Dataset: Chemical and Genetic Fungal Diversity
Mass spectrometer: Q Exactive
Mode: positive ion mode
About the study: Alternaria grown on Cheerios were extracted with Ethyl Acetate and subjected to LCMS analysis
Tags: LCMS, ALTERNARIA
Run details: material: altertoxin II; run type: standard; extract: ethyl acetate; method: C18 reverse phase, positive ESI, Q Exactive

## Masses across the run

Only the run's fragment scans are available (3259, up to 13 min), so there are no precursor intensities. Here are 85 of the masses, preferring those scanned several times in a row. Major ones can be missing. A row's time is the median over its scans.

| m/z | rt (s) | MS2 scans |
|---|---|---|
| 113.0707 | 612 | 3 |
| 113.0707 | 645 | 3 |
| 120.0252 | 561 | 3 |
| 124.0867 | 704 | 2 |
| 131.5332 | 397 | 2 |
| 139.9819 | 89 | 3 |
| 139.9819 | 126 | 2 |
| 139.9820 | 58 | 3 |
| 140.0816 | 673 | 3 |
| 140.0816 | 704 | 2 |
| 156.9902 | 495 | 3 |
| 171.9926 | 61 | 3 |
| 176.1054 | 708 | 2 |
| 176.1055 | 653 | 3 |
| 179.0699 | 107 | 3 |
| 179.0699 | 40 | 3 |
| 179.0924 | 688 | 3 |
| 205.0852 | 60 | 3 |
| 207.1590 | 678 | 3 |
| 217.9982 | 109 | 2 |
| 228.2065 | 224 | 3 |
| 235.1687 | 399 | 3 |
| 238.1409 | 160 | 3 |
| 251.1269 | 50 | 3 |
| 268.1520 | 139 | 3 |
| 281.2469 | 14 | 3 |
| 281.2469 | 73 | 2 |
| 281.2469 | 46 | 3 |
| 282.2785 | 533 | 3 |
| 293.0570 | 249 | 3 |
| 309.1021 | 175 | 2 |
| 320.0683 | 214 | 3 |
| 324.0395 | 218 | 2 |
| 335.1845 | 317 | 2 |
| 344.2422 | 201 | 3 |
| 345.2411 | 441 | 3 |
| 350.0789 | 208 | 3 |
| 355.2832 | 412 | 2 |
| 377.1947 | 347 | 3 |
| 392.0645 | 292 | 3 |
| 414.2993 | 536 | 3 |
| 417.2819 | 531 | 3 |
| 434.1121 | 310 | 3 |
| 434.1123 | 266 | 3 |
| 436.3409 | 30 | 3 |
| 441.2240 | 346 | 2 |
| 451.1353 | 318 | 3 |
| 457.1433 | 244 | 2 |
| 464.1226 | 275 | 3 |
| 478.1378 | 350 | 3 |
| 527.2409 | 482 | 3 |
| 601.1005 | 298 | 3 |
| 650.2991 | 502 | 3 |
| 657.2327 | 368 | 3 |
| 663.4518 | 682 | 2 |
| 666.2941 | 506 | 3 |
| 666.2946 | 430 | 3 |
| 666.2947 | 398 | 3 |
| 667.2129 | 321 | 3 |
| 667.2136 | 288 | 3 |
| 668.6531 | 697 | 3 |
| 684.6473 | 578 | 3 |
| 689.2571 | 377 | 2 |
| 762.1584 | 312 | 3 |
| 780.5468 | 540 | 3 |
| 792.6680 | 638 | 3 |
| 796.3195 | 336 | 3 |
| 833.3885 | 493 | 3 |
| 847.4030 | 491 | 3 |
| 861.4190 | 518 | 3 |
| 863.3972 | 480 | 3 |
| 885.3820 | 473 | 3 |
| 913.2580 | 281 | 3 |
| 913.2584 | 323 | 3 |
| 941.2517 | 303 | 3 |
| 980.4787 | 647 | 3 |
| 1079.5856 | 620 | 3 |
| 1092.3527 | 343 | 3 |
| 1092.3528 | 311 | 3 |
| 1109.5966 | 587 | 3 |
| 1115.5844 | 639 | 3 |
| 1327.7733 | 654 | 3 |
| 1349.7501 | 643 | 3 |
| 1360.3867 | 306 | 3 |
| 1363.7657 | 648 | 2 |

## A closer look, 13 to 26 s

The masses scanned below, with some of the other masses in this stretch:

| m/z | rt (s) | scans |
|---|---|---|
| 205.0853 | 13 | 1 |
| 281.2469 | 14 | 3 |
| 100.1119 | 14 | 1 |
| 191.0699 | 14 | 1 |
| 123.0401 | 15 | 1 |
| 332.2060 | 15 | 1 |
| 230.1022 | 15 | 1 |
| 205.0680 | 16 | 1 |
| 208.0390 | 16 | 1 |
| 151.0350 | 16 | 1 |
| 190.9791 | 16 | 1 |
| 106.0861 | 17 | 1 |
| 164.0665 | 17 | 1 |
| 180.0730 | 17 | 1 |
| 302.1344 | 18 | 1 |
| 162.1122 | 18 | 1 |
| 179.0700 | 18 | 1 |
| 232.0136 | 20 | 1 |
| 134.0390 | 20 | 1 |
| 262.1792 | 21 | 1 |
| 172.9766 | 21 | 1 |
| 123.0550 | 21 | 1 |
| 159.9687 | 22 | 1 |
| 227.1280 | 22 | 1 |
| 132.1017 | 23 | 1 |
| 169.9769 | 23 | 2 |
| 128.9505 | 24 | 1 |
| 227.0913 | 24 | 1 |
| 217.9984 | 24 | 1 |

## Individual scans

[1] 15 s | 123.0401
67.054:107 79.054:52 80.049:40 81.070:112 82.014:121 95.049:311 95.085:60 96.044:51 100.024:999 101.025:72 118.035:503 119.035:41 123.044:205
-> Likely magnesium adduct ion: MgC4H7N2O+. (p = 0.92)

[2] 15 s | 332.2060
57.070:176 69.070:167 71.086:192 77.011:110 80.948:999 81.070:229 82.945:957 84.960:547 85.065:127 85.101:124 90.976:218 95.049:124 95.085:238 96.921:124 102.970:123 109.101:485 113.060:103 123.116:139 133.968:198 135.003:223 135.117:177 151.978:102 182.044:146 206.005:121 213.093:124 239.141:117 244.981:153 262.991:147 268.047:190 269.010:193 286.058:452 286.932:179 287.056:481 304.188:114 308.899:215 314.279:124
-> Ion formula probably C16H30NO6+. A better scan would help confirm this. Much of the strong signal is not assigned to this ion.

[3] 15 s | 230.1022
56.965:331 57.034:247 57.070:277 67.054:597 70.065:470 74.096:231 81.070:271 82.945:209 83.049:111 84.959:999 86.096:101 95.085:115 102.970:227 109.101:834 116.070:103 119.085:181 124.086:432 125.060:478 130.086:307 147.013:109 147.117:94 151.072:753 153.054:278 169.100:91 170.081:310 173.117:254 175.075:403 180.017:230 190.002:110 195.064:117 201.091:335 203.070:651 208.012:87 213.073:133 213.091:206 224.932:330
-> Composition C10H16NO5+; not identified further. A better scan would help confirm this.

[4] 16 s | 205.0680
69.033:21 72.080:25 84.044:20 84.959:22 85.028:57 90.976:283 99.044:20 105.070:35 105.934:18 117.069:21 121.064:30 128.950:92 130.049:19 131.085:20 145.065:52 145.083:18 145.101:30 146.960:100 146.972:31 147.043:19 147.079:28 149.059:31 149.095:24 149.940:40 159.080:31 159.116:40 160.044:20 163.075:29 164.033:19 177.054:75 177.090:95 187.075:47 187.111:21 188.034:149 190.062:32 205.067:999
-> Ion formula probably C6H14NaO6+. A better scan would help confirm this.

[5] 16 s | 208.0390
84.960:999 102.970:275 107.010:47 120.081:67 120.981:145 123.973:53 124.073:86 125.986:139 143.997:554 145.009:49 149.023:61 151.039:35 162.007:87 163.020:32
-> Likely calcium adduct ion: CaC7H10N3O2+. (p = 0.80)

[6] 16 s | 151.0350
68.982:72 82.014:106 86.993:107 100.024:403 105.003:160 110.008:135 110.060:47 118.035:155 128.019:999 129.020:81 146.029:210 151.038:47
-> Likely magnesium adduct ion: MgC5H7N2O2+. (p = 0.79)

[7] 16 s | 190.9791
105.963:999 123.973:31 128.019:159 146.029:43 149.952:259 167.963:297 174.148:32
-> Reads as inorganic or metal-containing ion. (p = 0.80)

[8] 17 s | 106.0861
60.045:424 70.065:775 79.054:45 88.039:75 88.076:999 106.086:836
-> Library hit: Diethanolamine; C4H11NO2; [M+H]+; OCCNCCO. Isomers are not excluded.
Assigned peaks: 106.086 C4H12NO2+ precursor; 88.076 C4H10NO+ (H2O lost); 70.065 C4H8N+ (2 H2O lost); 60.045 C2H6NO+ (C2H6O lost)

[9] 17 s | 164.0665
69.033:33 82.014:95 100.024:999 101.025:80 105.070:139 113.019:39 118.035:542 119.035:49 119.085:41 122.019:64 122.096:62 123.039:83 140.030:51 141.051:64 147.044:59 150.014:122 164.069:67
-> Likely magnesium adduct ion: MgC6H10N3O+. (p = 0.65)

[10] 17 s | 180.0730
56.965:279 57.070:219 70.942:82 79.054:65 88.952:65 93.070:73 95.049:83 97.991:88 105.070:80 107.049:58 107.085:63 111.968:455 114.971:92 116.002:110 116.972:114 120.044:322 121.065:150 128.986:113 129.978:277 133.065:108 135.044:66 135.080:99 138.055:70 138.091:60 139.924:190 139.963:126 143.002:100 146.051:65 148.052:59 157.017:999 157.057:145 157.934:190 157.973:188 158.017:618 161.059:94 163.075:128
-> Ion formula probably C10H11O3+. What was isolated is the M+1 isotope of that ion.

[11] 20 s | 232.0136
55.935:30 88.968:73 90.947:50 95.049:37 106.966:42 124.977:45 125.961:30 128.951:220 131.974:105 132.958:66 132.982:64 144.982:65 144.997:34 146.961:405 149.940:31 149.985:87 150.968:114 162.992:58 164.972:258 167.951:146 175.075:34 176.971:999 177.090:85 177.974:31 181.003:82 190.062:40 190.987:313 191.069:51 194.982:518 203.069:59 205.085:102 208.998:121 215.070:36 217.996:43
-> Reads as inorganic or metal-containing ion. (p = 0.80)

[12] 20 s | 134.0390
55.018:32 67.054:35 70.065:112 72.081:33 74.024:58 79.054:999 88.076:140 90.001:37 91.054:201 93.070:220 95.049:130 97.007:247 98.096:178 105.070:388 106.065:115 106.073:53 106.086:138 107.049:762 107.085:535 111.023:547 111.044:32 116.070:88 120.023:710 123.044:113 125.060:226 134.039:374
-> Unassigned.

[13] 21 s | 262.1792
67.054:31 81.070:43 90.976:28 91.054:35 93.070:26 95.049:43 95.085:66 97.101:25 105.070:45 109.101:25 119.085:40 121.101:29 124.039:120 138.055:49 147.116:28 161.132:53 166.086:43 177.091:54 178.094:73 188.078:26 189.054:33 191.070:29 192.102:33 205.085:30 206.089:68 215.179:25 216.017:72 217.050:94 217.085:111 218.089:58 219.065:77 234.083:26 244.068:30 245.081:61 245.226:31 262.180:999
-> Ion formula probably C16H24NO2+.

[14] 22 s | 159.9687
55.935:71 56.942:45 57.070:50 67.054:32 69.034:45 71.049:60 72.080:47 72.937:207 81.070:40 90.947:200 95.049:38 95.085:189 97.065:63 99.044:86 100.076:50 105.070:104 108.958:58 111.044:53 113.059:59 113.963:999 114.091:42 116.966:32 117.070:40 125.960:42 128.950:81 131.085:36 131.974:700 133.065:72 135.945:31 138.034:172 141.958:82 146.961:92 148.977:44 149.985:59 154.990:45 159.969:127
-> Likely iron adduct ion: FeC3H6NO3+. (p = 0.97)

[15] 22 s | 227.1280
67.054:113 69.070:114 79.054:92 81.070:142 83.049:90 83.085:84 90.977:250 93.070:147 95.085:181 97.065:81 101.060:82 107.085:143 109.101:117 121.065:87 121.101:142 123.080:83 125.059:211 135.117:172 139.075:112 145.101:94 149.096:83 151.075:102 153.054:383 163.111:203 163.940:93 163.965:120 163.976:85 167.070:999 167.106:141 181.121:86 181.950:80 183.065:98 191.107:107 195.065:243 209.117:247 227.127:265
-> Likely formula C12H18O4 ([M+H]+, ion C12H19O4+). (p = 0.79).
Assigned peaks: 227.127 C12H19O4+ precursor; 209.117 C12H17O3+ (H2O lost); 191.107 C12H15O2+ (2 H2O lost); 183.065 C9H11O4+ (C3H8 lost); 181.121 C11H17O2+ (CH2O2 lost); 167.106 C10H15O2+ (C2H4O2 lost); 167.070 C9H11O3+ (C3H8O lost); 163.111 C11H15O+ (CH2O2 + H2O lost); 153.054 C8H9O3+ (C4H10O lost); 151.075 C9H11O2+ (C3H8O2 lost); 149.096 C10H13O+ (C2H6O3 lost); 145.101 C11H13+; 139.075 C8H11O2+ (C4H8O2 lost); 135.117 C10H15+ (C2H4O4 lost); 125.059 C7H9O2+; 123.080 C8H11O+; 121.101 C9H13+; 121.065 C8H9O+; 109.101 C8H13+; 107.085 C8H11+; 101.060 C5H9O2+; 97.065 C6H9O+; 95.085 C7H11+; 93.070 C7H9+; 83.085 C6H11+; 83.049 C5H7O+; 81.070 C6H9+; 79.054 C6H7+; 69.070 C5H9+; 67.054 C5H7+

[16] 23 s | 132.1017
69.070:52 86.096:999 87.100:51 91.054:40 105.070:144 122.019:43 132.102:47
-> Likely formula C6H13NO2 ([M+H]+, ion C6H14NO2+). (p = 1.00). Likely class: Carboxylic acids and derivatives.
Candidates for C6H13NO2 [M+H]+, with the chance of each: Leucine, CC(C)CC(N)C(=O)O: 0.15; Isoleucine, CCC(C)C(N)C(=O)O: 0.04; Norleucine, CCCCC(N)C(=O)O: 0.04; none of these: 0.77
Assigned peaks: 132.102 C6H14NO2+ precursor; 86.096 C5H12N+ (CH2O2 lost); 69.070 C5H9+ (CH5NO2 lost)

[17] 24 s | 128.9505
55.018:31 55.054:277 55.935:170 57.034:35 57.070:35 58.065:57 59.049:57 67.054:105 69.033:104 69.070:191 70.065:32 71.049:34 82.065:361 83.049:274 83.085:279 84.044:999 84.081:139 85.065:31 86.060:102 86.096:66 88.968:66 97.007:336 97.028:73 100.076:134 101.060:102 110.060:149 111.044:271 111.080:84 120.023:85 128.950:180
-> Unassigned.

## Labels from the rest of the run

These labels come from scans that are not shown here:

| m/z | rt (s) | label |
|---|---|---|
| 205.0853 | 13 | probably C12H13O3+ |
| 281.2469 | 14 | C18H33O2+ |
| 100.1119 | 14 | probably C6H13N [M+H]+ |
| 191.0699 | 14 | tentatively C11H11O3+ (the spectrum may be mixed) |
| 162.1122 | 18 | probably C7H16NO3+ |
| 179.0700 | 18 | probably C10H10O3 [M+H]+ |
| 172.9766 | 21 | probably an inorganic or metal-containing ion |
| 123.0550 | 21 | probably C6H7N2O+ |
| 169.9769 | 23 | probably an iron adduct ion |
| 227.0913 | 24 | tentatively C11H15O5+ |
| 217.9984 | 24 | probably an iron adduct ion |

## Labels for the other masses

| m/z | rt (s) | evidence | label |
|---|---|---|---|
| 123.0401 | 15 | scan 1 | probably a magnesium adduct ion |
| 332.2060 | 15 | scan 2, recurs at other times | tentatively C16H30NO6+ (the spectrum may be mixed) (perhaps background, or a peak's tail) |
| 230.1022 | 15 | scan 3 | probably C10H16NO5+ |
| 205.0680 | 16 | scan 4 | tentatively C6H14NaO6+ |
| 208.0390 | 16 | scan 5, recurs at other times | probably a calcium adduct ion (perhaps background, or a peak's tail) |
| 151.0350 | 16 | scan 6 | probably a magnesium adduct ion |
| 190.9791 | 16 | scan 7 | probably an inorganic or metal-containing ion |
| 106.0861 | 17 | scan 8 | putatively Diethanolamine, C4H11NO2 [M+H]+, usually a lab contaminant |
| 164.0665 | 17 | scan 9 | probably a magnesium adduct ion |
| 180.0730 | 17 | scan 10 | perhaps an isotope peak of C10H11O3+ |
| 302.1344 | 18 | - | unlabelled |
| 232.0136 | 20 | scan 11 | probably an inorganic or metal-containing ion |
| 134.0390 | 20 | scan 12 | unlabelled |
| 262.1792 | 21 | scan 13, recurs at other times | tentatively C16H24NO2+ (perhaps background, or a peak's tail) |
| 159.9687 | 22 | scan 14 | probably an iron adduct ion |
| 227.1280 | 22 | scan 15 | probably C12H18O4 [M+H]+ |
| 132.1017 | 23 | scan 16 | probably C6H13NO2 [M+H]+ |
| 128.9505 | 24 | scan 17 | unlabelled |